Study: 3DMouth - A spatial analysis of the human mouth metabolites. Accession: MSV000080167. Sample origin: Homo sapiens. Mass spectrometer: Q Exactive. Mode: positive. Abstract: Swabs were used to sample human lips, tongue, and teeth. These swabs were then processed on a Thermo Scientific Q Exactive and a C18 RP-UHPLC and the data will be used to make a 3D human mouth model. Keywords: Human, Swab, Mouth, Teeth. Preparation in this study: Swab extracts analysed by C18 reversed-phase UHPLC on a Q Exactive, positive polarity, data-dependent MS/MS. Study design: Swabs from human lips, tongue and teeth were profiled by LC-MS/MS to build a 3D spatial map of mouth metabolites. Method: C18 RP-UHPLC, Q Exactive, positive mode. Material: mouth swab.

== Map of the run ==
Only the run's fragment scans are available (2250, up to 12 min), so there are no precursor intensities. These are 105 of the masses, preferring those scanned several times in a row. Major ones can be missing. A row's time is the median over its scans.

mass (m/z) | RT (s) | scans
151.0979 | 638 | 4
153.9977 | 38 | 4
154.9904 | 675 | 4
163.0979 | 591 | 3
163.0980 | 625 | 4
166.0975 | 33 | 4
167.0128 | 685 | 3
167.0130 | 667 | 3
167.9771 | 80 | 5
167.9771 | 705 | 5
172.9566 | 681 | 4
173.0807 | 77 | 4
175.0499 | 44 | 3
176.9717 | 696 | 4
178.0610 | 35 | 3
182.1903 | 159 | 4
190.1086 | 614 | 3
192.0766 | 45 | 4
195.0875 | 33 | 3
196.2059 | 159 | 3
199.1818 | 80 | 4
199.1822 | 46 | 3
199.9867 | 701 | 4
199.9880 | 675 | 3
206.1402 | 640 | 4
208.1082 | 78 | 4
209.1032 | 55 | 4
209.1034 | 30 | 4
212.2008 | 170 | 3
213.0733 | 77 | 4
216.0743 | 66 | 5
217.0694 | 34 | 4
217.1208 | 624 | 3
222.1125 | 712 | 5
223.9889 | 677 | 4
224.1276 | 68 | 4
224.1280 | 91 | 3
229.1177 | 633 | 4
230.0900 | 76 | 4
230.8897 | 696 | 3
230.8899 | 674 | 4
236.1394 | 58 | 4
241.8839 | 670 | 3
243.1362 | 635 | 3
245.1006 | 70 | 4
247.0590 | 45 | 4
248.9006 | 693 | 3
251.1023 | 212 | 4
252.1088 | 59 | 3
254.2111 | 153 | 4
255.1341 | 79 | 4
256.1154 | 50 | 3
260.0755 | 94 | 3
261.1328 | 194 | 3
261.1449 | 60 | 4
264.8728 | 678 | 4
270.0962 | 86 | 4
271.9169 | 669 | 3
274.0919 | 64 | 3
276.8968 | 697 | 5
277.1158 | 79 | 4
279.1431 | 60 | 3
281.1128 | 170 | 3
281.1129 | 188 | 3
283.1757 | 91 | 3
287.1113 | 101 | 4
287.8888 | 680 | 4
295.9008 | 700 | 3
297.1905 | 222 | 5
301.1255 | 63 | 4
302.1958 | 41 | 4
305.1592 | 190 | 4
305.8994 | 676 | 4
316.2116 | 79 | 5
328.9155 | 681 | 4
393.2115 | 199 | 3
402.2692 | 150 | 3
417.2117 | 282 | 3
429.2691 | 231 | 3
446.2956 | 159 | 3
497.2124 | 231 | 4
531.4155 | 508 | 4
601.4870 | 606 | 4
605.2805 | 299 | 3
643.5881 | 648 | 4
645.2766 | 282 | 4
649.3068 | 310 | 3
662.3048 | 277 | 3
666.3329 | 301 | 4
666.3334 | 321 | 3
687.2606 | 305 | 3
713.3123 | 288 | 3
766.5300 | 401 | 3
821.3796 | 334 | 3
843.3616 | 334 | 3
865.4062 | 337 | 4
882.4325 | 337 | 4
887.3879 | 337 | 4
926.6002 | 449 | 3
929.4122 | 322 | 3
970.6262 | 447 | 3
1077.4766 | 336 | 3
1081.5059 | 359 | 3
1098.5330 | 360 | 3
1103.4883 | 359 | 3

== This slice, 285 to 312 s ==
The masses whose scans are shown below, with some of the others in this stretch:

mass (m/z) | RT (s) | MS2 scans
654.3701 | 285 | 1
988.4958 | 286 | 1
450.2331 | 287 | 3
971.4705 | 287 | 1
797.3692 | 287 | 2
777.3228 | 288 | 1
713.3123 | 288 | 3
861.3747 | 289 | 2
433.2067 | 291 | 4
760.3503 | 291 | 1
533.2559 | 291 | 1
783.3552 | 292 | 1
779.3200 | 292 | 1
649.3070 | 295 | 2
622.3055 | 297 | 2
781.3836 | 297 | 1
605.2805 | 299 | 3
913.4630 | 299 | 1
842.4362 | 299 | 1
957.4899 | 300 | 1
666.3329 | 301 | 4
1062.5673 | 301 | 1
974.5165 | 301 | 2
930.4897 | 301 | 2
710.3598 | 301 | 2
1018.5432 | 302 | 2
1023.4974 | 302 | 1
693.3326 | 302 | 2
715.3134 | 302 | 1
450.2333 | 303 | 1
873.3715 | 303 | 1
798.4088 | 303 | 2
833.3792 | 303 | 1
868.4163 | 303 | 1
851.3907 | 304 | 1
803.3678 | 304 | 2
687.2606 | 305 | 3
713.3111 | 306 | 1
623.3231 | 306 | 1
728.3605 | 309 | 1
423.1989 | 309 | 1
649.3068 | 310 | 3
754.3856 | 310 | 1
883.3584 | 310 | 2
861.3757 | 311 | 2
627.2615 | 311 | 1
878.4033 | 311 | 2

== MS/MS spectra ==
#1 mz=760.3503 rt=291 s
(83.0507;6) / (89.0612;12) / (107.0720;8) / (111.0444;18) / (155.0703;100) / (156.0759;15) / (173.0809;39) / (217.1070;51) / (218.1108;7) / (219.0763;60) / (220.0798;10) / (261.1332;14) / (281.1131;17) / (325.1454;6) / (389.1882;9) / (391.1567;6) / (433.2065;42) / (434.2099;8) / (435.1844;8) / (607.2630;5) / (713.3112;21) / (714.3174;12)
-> Small ions: 89.0612 C4H9O2+, 83.0507 C5H7O+.

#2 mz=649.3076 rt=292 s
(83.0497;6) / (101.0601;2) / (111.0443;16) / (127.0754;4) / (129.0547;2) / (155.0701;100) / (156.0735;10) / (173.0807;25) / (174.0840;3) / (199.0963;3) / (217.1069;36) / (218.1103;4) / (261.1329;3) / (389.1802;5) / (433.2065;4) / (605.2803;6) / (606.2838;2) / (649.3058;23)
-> Ion formula probably C30H49O15+. (p = 0.66).
Fragment ions:
- 83.0497: C5H7O+
- 111.0443: C6H7O2+
- 155.0701: C8H11O3+
- 173.0807: C8H13O4+
- 217.1069: C10H17O5+
- 389.1802: C18H29O9+
- 605.2803: C28H45O14+ (C2H4O lost)
- 649.3058: C30H49O15+ precursor
Chance of each structure for C30H48O15 [M+H]+:
- O=C1CCCCC(=O)OCCOCCOC(=O)CCCCC(=O)OCCOCCOC(=O)CCCCC(=O)OCCOCCO1 (in silico) (0.22)
- not listed (0.78)

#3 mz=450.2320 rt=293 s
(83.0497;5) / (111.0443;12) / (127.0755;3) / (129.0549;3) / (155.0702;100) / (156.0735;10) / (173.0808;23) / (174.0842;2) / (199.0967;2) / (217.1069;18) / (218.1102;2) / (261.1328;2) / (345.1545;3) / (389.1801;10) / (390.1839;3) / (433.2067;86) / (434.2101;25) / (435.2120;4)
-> Likely 1,4,7,14,17,20-hexaoxacyclohexacosane-8,13,21,26-tetrone, O=C1CCCCC(=O)OCCOCCOC(=O)CCCCC(=O)OCCOCCO1 (C20H32O10, [M+NH4]+). (p = 0.74).
Fragment ions:
- 83.0497: C5H7O+
- 111.0443: C6H7O2+
- 155.0702: C8H11O3+
- 173.0808: C8H13O4+
- 217.1069: C10H17O5+
- 389.1801: C18H29O9+ (C2H7NO lost)
- 433.2067: C20H33O10+ (NH3 lost)
Chance of each structure for C20H32O10 [M+NH4]+:
- 1,4,7,14,17,20-hexaoxacyclohexacosane-8,13,21,26-tetrone, O=C1CCCCC(=O)OCCOCCOC(=O)CCCCC(=O)OCCOCCO1 (0.74)
- not listed (0.26)

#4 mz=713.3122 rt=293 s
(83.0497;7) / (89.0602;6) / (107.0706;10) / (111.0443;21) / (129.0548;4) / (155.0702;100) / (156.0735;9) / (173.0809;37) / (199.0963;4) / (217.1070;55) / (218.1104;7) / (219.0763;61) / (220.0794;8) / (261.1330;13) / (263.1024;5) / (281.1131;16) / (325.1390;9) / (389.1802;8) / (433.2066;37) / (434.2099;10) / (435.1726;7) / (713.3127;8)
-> Small ions: 107.0706 C4H11O3+, 89.0602 C4H9O2+.

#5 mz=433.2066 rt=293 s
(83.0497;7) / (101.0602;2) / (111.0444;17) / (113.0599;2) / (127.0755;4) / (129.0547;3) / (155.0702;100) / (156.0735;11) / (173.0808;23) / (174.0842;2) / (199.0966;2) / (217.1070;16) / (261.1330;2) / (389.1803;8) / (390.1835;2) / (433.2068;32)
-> [M+H]+ of C20H32O10; best candidate, uncertain: 1,4,7,14,17,20-hexaoxacyclohexacosane-8,13,21,26-tetrone, O=C1CCCCC(=O)OCCOCCOC(=O)CCCCC(=O)OCCOCCO1. (p = 0.67).
Fragment ions:
- 83.0497: C5H7O+
- 111.0444: C6H7O2+
- 127.0755: C7H11O2+
- 155.0702: C8H11O3+
- 173.0808: C8H13O4+
- 217.1070: C10H17O5+
- 389.1803: C18H29O9+ (C2H4O lost)
- 433.2068: C20H33O10+ precursor
Chance of each structure for C20H32O10 [M+H]+:
- 1,4,7,14,17,20-hexaoxacyclohexacosane-8,13,21,26-tetrone, O=C1CCCCC(=O)OCCOCCOC(=O)CCCCC(=O)OCCOCCO1 (0.67)
- not listed (0.33)

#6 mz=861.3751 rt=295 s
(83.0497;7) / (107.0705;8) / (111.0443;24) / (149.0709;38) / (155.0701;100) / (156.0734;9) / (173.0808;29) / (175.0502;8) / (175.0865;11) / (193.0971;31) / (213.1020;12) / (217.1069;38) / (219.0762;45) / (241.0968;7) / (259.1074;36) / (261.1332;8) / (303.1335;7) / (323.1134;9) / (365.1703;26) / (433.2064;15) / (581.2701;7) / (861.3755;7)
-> Small ions: 107.0705 C4H11O3+.

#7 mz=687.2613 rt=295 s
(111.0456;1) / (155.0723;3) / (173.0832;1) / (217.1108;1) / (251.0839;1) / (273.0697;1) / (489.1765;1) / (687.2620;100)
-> The ion is C30H48KO15+. This ion alone may not settle the call.

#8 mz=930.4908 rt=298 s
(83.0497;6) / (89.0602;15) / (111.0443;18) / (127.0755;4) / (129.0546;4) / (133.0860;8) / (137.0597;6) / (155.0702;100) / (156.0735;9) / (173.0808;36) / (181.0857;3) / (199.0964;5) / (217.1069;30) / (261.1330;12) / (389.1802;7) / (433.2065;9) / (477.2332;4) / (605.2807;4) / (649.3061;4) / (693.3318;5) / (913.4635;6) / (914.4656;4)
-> Ion formula probably C42H76NO21+. (p = 0.58).
Fragment ions:
- 83.0497: C5H7O+
- 89.0602: C4H9O2+
- 111.0443: C6H7O2+
- 137.0597: C8H9O2+
- 155.0702: C8H11O3+
- 173.0808: C8H13O4+
- 199.0964: C10H15O4+
- 217.1069: C10H17O5+
- 261.1330: C12H21O6+
- 389.1802: C18H29O9+
- 433.2065: C20H33O10+
- 477.2332: C22H37O11+
- 693.3318: C32H53O16+
- 913.4635: C42H73O21+ (NH3 lost)

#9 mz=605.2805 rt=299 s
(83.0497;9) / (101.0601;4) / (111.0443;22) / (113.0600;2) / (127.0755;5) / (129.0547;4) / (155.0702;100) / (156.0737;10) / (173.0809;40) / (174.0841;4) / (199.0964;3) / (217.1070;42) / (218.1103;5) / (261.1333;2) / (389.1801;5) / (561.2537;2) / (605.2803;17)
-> Likely formula C28H44O14 ([M+H]+, ion C28H45O14+). (p = 0.71).
Fragment ions:
- 83.0497: C5H7O+
- 111.0443: C6H7O2+
- 127.0755: C7H11O2+
- 155.0702: C8H11O3+
- 173.0809: C8H13O4+
- 217.1070: C10H17O5+
- 389.1801: C18H29O9+
- 605.2803: C28H45O14+ precursor

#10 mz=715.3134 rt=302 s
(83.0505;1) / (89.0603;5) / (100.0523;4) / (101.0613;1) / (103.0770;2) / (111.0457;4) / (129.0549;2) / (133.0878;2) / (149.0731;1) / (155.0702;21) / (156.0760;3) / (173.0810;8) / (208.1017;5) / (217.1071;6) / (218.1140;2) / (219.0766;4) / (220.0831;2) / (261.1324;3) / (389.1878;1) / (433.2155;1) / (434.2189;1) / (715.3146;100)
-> Likely formula C32H52O16 ([M+Na]+, ion C32H52NaO16+). This ion alone may not settle the call. (p = 0.85).
Fragment ions:
- 83.0505: C5H7O+
- 89.0603: C4H9O2+
- 101.0613: C5H9O2+
- 103.0770: C5H11O2+
- 111.0457: C6H7O2+
- 129.0549: C6H9O3+
- 155.0702: C8H11O3+
- 173.0810: C8H13O4+
- 715.3146: C32H52NaO16+ precursor

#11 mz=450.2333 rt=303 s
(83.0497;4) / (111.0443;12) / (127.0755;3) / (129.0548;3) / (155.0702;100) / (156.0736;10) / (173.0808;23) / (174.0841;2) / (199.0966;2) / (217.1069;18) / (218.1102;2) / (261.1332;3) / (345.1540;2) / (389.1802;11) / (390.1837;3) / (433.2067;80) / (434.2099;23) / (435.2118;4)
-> Likely 1,4,7,14,17,20-hexaoxacyclohexacosane-8,13,21,26-tetrone, O=C1CCCCC(=O)OCCOCCOC(=O)CCCCC(=O)OCCOCCO1 (C20H32O10, [M+NH4]+). (p = 0.74).
Fragment ions:
- 83.0497: C5H7O+
- 111.0443: C6H7O2+
- 155.0702: C8H11O3+
- 173.0808: C8H13O4+
- 217.1069: C10H17O5+
- 389.1802: C18H29O9+ (C2H7NO lost)
- 433.2067: C20H33O10+ (NH3 lost)
Chance of each structure for C20H32O10 [M+NH4]+:
- 1,4,7,14,17,20-hexaoxacyclohexacosane-8,13,21,26-tetrone, O=C1CCCCC(=O)OCCOCCOC(=O)CCCCC(=O)OCCOCCO1 (0.74)
- not listed (0.26)

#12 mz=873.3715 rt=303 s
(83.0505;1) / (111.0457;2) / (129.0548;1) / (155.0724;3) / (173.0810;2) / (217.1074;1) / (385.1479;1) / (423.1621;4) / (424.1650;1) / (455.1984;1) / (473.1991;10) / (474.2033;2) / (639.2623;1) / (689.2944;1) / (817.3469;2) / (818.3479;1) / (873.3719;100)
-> Ion formula probably C39H62NaO20+. This ion alone may not settle the call. (p = 0.83).
Fragment ions:
- 83.0505: C5H7O+
- 111.0457: C6H7O2+
- 129.0548: C6H9O3+
- 173.0810: C8H13O4+
- 217.1074: C10H17O5+
- 873.3719: C39H62NaO20+ precursor

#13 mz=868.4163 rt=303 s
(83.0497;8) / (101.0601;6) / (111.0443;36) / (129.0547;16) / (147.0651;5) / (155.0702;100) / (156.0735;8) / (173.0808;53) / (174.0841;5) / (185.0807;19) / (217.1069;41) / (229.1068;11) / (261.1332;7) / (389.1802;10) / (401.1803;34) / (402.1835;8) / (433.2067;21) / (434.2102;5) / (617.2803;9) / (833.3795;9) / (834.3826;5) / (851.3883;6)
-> Ion formula probably C39H66NO20+. (p = 0.85).
Fragment ions:
- 83.0497: C5H7O+
- 101.0601: C5H9O2+
- 111.0443: C6H7O2+
- 129.0547: C6H9O3+
- 147.0651: C6H11O4+
- 155.0702: C8H11O3+
- 173.0808: C8H13O4+
- 185.0807: C9H13O4+
- 217.1069: C10H17O5+
- 229.1068: C11H17O5+
- 261.1332: C12H21O6+
- 389.1802: C18H29O9+
- 401.1803: C19H29O9+
- 433.2067: C20H33O10+
- 617.2803: C29H45O14+
- 833.3795: C39H61O19+ (H2O + NH3 lost)
- 834.3826: C38H60NO19+
- 851.3883: C39H63O20+ (NH3 lost)

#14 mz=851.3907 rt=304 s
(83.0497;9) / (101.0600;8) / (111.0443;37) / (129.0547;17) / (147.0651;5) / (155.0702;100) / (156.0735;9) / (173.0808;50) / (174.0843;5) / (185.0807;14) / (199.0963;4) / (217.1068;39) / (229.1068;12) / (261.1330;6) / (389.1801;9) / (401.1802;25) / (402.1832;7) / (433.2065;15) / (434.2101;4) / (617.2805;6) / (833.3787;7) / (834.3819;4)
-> Ion formula probably C39H63O20+. (p = 0.69).
Fragment ions:
- 83.0497: C5H7O+
- 101.0600: C5H9O2+
- 111.0443: C6H7O2+
- 129.0547: C6H9O3+
- 147.0651: C6H11O4+
- 155.0702: C8H11O3+
- 173.0808: C8H13O4+
- 185.0807: C9H13O4+
- 199.0963: C10H15O4+
- 217.1068: C10H17O5+
- 229.1068: C11H17O5+
- 261.1330: C12H21O6+
- 389.1801: C18H29O9+
- 401.1802: C19H29O9+
- 433.2065: C20H33O10+
- 617.2805: C29H45O14+
- 833.3787: C39H61O19+ (H2O lost)

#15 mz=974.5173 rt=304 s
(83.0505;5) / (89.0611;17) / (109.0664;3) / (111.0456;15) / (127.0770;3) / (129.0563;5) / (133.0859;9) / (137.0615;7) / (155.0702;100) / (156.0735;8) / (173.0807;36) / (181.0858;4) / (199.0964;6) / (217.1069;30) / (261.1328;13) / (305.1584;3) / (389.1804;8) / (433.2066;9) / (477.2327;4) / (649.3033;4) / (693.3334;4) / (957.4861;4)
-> Ion formula probably C44H80NO22+. (p = 0.85).
Fragment ions:
- 83.0505: C5H7O+
- 89.0611: C4H9O2+
- 111.0456: C6H7O2+
- 129.0563: C6H9O3+
- 137.0615: C8H9O2+
- 155.0702: C8H11O3+
- 173.0807: C8H13O4+
- 181.0858: C10H13O3+
- 199.0964: C10H15O4+
- 217.1069: C10H17O5+
- 261.1328: C12H21O6+
- 389.1804: C18H29O9+
- 433.2066: C20H33O10+
- 957.4861: C44H77O22+ (NH3 lost)

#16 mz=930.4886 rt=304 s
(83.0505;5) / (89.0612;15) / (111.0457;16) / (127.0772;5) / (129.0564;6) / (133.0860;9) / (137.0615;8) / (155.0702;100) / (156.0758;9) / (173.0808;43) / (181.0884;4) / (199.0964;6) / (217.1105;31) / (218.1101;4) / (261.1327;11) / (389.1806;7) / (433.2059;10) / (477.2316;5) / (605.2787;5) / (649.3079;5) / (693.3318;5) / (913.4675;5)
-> Ion formula probably C42H76NO21+. (p = 0.58).
Fragment ions:
- 83.0505: C5H7O+
- 89.0612: C4H9O2+
- 111.0457: C6H7O2+
- 129.0564: C6H9O3+
- 137.0615: C8H9O2+
- 155.0702: C8H11O3+
- 173.0808: C8H13O4+
- 199.0964: C10H15O4+
- 261.1327: C12H21O6+
- 389.1806: C18H29O9+
- 605.2787: C28H45O14+
- 649.3079: C30H49O15+
- 693.3318: C32H53O16+
- 913.4675: C42H73O21+ (NH3 lost)

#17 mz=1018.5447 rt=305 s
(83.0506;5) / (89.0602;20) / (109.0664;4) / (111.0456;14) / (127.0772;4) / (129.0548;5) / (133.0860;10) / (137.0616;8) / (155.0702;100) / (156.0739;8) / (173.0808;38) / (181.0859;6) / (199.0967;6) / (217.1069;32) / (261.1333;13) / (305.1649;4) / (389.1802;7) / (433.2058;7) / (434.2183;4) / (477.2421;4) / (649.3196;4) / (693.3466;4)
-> Ion formula probably C46H84NO23+. (p = 0.58).
Fragment ions:
- 83.0506: C5H7O+
- 89.0602: C4H9O2+
- 109.0664: C7H9O+
- 111.0456: C6H7O2+
- 129.0548: C6H9O3+
- 155.0702: C8H11O3+
- 173.0808: C8H13O4+
- 181.0859: C10H13O3+
- 199.0967: C10H15O4+
- 217.1069: C10H17O5+
- 261.1333: C12H21O6+
- 389.1802: C18H29O9+
- 434.2183: C23H32NO7+
- 477.2421: C33H33O3+

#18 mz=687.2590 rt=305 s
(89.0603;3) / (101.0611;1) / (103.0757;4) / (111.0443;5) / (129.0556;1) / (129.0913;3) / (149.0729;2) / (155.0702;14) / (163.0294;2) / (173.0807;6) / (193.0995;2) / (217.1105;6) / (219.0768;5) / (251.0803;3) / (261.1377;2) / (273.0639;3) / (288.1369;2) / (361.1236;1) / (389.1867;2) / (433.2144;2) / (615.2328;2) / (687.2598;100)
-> Likely formula C30H48O15 ([M+K]+, ion C30H48KO15+). This ion alone may not settle the call. (p = 0.79).
Fragment ions:
- 89.0603: C4H9O2+
- 101.0611: C5H9O2+
- 103.0757: C5H11O2+
- 111.0443: C6H7O2+
- 129.0556: C6H9O3+
- 129.0913: C7H13O2+
- 149.0729: C8H14K+
- 155.0702: C8H11O3+
- 173.0807: C8H13O4+
- 193.0995: C10H18KO+
- 219.0768: C11H16KO2+
- 687.2598: C30H48KO15+ precursor

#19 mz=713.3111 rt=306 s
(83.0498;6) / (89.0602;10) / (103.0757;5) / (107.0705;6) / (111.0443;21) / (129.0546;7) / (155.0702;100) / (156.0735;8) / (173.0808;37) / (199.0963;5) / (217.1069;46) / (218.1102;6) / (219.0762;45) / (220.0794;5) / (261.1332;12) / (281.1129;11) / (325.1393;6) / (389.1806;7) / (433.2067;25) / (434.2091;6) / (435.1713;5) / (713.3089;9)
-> Small ions: 107.0705 C4H11O3+, 89.0602 C4H9O2+.

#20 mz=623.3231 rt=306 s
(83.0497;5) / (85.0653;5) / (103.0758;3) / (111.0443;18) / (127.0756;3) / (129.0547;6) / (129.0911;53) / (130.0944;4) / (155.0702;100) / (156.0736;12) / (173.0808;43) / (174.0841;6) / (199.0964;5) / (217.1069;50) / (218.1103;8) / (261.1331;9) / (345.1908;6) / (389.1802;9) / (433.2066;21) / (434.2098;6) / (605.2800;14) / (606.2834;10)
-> Ion formula probably C29H51O14+. This ion alone may not settle the call. (p = 0.76).
Fragment ions:
- 83.0497: C5H7O+
- 85.0653: C5H9O+
- 111.0443: C6H7O2+
- 129.0547: C6H9O3+
- 129.0911: C7H13O2+
- 155.0702: C8H11O3+
- 173.0808: C8H13O4+
- 199.0964: C10H15O4+
- 217.1069: C10H17O5+
- 261.1331: C12H21O6+
- 345.1908: C17H29O7+
- 389.1802: C18H29O9+
- 433.2066: C20H33O10+

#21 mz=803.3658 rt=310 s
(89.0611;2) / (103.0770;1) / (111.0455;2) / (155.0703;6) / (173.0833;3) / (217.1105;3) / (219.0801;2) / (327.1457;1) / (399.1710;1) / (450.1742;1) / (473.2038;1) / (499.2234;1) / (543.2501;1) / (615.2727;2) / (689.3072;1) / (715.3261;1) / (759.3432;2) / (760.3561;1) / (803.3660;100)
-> Small ions: 111.0455 C6H7O2+, 103.0770 C5H11O2+, 89.0611 C4H9O2+. Commonly read as 89.0611 (polyethylene glycol unit), though other structures fit.

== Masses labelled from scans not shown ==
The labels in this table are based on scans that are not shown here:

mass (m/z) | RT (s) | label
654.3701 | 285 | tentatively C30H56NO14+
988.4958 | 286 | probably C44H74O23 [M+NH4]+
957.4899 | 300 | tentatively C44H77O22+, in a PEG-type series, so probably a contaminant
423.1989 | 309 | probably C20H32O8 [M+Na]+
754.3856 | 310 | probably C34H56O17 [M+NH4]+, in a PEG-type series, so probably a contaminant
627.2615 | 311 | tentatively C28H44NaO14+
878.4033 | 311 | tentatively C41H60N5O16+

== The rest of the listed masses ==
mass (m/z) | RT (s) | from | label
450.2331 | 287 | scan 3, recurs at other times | likely 1,4,7,14,17,20-hexaoxacyclohexacosane-8,13,21,26-tetrone, C20H32O10 [M+NH4]+, usually a lab contaminant (perhaps background, or a peak's tail)
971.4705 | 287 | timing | probably [M+H]+ of the molecule that gives 988.4958 (C44H74O23)
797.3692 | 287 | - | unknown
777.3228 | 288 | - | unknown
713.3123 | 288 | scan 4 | unknown
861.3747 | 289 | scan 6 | unknown
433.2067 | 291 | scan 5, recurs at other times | tentatively 1,4,7,14,17,20-hexaoxacyclohexacosane-8,13,21,26-tetrone, C20H32O10 [M+H]+, usually a lab contaminant (perhaps background, or a peak's tail)
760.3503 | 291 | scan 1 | unknown
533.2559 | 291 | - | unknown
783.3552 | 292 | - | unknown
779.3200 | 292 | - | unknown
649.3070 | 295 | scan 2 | tentatively C30H49O15+
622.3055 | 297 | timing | probably [M+NH4]+ of the molecule that gives 605.2805 (C28H44O14)
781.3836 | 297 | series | probably an ethoxylated polymer, one of a series 44.026 Da apart in neutral mass
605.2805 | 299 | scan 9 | probably C28H44O14 [M+H]+
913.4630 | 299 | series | probably an ethoxylated polymer, one of a series 44.026 Da apart in neutral mass
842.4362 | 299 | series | probably an ethoxylated polymer, one of a series 44.026 Da apart in neutral mass
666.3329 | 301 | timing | probably [M+NH4]+ of the molecule that gives 687.2606 (C30H48O15)
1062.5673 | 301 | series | probably an ethoxylated polymer, one of a series 44.026 Da apart in neutral mass
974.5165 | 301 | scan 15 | tentatively C44H80NO22+, in a PEG-type series, so probably a contaminant
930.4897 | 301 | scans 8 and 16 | tentatively C42H76NO21+, in a PEG-type series, so probably a contaminant
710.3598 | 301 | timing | probably [M+NH4]+ of the molecule that gives 715.3134 (C32H52O16)
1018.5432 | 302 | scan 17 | tentatively C46H84NO23+, in a PEG-type series, so probably a contaminant
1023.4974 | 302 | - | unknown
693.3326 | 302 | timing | probably [M+H]+ of the molecule that gives 715.3134 (C32H52O16)
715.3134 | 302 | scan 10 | probably C32H52O16 [M+Na]+
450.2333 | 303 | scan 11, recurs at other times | likely 1,4,7,14,17,20-hexaoxacyclohexacosane-8,13,21,26-tetrone, C20H32O10 [M+NH4]+, usually a lab contaminant (perhaps background, or a peak's tail)
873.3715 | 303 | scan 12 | tentatively C39H62NaO20+
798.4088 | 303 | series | probably an ethoxylated polymer, one of a series 44.026 Da apart in neutral mass
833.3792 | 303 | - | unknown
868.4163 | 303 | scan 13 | tentatively C39H66NO20+
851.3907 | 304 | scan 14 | tentatively C39H63O20+
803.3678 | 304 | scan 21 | unknown
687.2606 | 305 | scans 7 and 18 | probably C30H48O15 [M+K]+
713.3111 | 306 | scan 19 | unknown
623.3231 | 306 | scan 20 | tentatively C29H51O14+
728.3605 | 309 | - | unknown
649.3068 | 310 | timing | probably [M+H]+ of the molecule that gives 687.2606 (C30H48O15)
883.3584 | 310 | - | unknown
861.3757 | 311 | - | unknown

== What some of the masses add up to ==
- At 286 s, 2 masses probably come from one molecule, C44H74O23: 988.4958 [M+NH4]+ and 971.4705 [M+H]+.
- At 299 s, 2 masses probably come from one molecule, C28H44O14: 605.2805 [M+H]+ and 622.3055 [M+NH4]+.
- At 302 s, 3 masses probably come from one molecule, C32H52O16: 715.3134 [M+Na]+, 693.3326 [M+H]+ and 710.3598 [M+NH4]+.
- At 305 s, 3 masses probably come from one molecule, C30H48O15: 687.2606 [M+K]+, 649.3068 [M+H]+ and 666.3329 [M+NH4]+.